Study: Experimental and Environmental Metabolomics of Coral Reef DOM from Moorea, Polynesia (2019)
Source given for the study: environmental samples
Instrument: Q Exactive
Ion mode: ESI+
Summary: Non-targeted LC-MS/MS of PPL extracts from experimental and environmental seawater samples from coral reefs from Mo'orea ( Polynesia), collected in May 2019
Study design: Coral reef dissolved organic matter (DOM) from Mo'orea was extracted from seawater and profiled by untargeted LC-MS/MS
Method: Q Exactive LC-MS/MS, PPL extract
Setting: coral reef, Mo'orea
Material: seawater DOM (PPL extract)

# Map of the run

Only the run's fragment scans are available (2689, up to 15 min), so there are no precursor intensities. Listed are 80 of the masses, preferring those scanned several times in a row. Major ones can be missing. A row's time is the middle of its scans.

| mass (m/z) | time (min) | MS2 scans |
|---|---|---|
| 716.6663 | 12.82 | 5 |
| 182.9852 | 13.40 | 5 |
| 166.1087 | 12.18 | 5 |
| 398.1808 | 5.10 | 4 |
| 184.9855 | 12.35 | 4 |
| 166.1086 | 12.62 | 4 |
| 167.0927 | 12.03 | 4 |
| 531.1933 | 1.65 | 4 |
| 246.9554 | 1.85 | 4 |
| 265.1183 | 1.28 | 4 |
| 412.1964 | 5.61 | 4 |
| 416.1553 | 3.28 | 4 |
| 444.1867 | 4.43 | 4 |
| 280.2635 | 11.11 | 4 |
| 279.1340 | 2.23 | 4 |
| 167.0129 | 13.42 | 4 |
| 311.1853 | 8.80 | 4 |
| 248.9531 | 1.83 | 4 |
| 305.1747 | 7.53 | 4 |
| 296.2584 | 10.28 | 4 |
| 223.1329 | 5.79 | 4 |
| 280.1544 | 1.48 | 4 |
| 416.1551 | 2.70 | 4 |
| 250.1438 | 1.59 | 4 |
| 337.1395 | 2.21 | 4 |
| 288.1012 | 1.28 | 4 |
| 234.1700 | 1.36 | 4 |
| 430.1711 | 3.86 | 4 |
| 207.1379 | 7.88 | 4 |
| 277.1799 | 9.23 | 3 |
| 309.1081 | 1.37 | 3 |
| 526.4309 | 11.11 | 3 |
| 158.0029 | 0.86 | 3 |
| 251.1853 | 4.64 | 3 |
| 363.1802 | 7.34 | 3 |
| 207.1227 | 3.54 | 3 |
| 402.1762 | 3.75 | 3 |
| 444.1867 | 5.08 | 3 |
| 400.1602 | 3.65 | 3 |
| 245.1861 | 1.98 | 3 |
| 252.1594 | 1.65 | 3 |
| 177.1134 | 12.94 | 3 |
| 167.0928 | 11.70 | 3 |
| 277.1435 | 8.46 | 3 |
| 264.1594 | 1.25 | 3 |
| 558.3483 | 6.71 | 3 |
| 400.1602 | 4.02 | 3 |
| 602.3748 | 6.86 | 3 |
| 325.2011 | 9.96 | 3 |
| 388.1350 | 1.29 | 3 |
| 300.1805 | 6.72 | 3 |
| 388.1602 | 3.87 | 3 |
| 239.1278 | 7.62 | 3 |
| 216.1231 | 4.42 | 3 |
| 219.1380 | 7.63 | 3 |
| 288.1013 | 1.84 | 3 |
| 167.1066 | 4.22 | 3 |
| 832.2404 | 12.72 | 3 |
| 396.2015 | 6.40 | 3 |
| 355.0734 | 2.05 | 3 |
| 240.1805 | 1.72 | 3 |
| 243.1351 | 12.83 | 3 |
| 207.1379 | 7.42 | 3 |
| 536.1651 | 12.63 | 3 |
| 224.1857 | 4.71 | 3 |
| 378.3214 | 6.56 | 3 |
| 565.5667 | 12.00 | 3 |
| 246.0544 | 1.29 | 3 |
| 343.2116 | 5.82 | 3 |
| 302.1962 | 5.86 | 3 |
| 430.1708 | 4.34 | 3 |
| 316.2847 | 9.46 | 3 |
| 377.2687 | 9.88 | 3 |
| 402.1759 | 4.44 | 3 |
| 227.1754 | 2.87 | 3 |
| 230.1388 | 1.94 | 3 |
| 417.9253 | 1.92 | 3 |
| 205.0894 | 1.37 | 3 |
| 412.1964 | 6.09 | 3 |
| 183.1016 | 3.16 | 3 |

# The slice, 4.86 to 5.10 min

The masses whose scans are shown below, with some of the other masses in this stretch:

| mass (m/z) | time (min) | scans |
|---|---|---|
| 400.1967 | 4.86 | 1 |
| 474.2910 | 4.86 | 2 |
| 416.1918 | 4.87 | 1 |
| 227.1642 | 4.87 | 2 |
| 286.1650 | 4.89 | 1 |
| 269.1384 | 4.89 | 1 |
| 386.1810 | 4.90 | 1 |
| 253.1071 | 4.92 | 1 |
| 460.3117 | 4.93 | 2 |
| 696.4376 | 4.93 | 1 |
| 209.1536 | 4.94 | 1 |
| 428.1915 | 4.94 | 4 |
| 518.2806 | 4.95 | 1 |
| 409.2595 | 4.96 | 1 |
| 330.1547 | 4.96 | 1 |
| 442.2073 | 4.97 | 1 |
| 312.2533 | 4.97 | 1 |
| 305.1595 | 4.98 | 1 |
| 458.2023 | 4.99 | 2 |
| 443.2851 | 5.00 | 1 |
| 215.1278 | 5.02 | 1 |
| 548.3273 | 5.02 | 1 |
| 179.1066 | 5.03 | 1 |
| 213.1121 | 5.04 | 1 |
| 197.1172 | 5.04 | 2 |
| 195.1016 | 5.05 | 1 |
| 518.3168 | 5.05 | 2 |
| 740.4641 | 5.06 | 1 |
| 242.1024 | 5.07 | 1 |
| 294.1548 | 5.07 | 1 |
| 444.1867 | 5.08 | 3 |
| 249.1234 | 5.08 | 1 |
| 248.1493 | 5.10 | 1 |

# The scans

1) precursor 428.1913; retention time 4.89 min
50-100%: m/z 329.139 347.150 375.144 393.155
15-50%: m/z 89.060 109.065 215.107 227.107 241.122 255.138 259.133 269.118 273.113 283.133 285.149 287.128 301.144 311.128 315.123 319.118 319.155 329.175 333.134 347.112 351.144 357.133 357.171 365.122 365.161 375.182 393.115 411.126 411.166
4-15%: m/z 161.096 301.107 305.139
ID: Likely formula C20H26O9 ([M+NH4]+, ion C20H30NO9+).

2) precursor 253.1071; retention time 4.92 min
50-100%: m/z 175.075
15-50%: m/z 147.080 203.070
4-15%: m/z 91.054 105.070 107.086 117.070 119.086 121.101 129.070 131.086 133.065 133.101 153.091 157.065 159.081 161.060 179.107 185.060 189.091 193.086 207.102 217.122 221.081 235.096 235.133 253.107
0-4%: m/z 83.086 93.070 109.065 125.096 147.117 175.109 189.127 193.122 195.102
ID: Likely formula C13H16O5 ([M+H]+, ion C13H17O5+).
Ranked candidates for C13H16O5 [M+H]+: Fusopoltide B, COC1C2=C(C(=O)OC(C)C2O)C2CCC(=O)C21 0.06; COC(=O)C1C(=O)CCCCC1C1C=CC(=O)O1 0.04; not listed 0.90

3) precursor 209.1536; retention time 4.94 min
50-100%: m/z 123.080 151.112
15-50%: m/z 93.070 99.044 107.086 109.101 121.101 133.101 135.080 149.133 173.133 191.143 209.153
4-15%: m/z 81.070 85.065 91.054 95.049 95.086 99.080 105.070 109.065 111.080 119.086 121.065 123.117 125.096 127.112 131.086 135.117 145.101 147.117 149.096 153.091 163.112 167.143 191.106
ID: The ion is C13H21O2+.

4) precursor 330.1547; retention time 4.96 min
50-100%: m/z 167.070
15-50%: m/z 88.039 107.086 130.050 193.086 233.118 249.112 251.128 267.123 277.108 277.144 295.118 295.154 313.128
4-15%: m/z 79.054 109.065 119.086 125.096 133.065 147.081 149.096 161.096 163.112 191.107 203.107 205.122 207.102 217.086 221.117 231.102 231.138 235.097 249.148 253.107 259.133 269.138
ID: The ion is C15H24NO7+.

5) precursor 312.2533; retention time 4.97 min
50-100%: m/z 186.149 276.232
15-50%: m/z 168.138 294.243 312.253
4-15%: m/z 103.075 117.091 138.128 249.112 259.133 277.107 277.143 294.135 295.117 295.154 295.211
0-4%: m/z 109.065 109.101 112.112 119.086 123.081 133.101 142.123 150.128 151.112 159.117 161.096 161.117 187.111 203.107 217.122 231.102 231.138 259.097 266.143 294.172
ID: Likely formula C18H33NO3 ([M+H]+, ion C18H34NO3+).

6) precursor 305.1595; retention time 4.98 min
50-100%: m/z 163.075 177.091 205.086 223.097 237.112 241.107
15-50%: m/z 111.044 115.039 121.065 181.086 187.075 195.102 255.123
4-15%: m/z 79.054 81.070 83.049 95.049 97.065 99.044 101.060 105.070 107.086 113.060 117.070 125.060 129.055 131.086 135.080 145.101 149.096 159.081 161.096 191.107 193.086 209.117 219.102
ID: Likely formula C14H24O7 ([M+H]+, ion C14H25O7+).

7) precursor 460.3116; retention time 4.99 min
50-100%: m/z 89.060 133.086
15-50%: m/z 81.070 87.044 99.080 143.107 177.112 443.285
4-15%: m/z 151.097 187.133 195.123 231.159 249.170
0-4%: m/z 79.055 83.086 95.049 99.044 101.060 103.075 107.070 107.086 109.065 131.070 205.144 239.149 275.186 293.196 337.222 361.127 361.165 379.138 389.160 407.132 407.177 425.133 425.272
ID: Likely formula C20H42O10 ([M+NH4]+, ion C20H46NO10+).

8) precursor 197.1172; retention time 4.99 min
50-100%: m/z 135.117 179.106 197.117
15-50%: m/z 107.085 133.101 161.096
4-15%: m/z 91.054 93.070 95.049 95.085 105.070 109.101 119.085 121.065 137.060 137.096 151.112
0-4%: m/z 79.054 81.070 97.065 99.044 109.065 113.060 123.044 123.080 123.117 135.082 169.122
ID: [M+H]+ of Loliolide (C11H16O3); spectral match. CC1(C)CC(O)CC2(C)OC(=O)C=C12

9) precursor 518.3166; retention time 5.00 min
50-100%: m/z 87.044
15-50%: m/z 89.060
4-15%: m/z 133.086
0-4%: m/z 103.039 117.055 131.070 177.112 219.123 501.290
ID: Likely formula C22H44O12 ([M+NH4]+, ion C22H48NO12+).
Ranked candidates for C22H44O12 [M+NH4]+: CC(=O)OCCOCCOCCOCCOCCOCCOCCOCCOCCOCCO (in silico) 0.21; COC(=O)CCOCCOCCOCCOCCOCCOCCOCCOCCOCCO 0.03; not listed 0.76

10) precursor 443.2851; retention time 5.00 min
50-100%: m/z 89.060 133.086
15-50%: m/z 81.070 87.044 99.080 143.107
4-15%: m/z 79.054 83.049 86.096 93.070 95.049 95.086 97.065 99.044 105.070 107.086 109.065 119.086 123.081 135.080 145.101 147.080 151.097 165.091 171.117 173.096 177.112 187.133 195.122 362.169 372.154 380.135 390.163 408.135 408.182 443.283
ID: Appears at about the same time as scan 7, and together they fit one molecule, C20H42O10, as [M+NH4]+ there and [M+H]+ here. That would make the ion C20H43O10+.
Ranked candidates for C20H42O10 [M+H]+: CCC(CO)(COCCOCCOCCO)COCCOCCOCCOCCO (in silico) 0.08; CCC(COCCOCCO)(COCCOCCO)COCCOCCOCCO 0.07; CCC(O)COCCOCCOCCOCCOCCOCCOCCOCCO 0.04; OCCOCCOCCOCCOCCCCC(O)COCCOCCOCCO (in silico) 0.03; not listed 0.78

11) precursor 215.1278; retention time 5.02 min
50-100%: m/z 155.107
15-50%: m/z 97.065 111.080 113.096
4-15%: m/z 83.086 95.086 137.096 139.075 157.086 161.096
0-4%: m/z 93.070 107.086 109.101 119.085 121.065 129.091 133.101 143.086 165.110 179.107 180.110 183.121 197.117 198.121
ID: The ion is C11H19O4+.

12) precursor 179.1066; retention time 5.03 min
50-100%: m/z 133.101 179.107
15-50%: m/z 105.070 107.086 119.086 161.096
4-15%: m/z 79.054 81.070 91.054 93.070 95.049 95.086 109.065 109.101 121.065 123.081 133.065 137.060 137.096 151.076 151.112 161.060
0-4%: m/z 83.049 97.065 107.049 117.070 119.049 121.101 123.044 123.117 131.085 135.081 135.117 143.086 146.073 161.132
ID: The ion is C11H15O2+.

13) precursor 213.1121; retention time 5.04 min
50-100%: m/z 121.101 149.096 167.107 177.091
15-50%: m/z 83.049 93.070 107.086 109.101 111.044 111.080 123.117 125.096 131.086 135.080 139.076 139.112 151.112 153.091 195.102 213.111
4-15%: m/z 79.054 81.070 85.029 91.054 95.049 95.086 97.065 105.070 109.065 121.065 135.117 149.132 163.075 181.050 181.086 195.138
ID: The ion is C11H17O4+.

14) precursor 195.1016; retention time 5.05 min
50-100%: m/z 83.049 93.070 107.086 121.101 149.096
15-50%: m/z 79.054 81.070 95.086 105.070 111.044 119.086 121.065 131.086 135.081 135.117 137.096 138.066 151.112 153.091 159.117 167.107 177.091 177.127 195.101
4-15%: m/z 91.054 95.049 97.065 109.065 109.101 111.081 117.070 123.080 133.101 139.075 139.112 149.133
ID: The ion is C11H15O3+.

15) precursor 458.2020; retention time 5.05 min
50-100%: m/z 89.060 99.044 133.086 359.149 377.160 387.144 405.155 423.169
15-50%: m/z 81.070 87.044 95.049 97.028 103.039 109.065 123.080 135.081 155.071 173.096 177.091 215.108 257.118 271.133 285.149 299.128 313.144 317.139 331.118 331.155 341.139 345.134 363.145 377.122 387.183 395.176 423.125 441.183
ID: Likely formula C21H28O10 ([M+NH4]+, ion C21H32NO10+).

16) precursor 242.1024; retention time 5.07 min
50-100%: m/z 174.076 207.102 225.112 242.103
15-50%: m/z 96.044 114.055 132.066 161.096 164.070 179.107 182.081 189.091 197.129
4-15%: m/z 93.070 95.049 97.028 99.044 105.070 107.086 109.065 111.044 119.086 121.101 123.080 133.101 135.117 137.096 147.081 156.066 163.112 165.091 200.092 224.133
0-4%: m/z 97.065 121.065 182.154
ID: Losses from the precursor: C2H4O2 to 182.081, C6H10O4 to 96.044. Best ion formula, uncertain: C11H16NO5+.

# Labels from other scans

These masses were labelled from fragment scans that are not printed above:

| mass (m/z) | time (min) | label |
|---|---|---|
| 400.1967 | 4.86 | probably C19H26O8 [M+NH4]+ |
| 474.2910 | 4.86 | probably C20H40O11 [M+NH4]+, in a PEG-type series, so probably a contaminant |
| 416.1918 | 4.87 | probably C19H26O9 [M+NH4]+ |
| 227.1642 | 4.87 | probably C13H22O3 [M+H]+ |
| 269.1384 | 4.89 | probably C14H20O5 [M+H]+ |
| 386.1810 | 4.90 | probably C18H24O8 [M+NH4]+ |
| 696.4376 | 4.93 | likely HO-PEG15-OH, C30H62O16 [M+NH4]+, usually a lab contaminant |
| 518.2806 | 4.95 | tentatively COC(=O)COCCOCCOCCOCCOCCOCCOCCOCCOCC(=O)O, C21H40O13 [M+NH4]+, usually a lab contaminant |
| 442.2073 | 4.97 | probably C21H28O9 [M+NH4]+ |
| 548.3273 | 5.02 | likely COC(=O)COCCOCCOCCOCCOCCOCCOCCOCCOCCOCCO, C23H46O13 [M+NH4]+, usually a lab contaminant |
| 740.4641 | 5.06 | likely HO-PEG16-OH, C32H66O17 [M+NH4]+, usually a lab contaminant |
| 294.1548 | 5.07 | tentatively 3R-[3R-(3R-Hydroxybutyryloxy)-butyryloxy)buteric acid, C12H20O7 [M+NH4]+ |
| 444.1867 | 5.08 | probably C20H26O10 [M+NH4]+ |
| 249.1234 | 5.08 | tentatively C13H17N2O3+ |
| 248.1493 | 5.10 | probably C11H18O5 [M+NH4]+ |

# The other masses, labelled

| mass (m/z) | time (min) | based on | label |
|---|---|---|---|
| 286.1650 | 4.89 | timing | probably [M+NH4]+ of the molecule that gives 269.1384 (C14H20O5) |
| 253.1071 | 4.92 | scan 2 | probably C13H16O5 [M+H]+ |
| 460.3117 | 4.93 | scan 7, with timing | probably [M+NH4]+ of the molecule that gives 443.2851 (C20H42O10), in a PEG-type series, so probably a contaminant |
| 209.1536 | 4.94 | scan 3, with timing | probably [M+H-H2O]+ of the molecule that gives 227.1642 (C13H22O3) |
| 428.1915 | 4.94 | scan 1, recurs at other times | probably C20H26O9 [M+NH4]+ (perhaps background, or a peak's tail) |
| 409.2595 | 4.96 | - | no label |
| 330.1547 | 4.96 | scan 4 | C15H24NO7+ |
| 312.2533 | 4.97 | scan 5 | probably C18H33NO3 [M+H]+ |
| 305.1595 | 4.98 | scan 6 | probably C14H24O7 [M+H]+ |
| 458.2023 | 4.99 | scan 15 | probably C21H28O10 [M+NH4]+ |
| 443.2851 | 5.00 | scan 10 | probably C20H42O10 [M+H]+, in a PEG-type series, so probably a contaminant |
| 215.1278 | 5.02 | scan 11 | C11H19O4+ |
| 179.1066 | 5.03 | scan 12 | C11H15O2+ |
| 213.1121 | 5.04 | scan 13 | C11H17O4+ |
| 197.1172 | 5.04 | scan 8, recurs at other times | putatively Loliolide, C11H16O3 [M+H]+ (perhaps background, or a peak's tail) |
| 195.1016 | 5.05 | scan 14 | C11H15O3+ |
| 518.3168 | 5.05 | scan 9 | probably C22H44O12 [M+NH4]+, in a PEG-type series, so probably a contaminant |
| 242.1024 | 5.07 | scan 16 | tentatively C11H16NO5+ |

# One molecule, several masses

- At 4.87 min, 2 masses probably come from one molecule, C13H22O3: 227.1642 [M+H]+ and 209.1536 [M+H-H2O]+.
- At 4.89 min, 2 masses probably come from one molecule, C14H20O5: 269.1384 [M+H]+ and 286.1650 [M+NH4]+.
- At 5.00 min, 2 masses probably come from one molecule, C20H42O10, in a PEG-type series, so probably a contaminant: 443.2851 [M+H]+ and 460.3117 [M+NH4]+.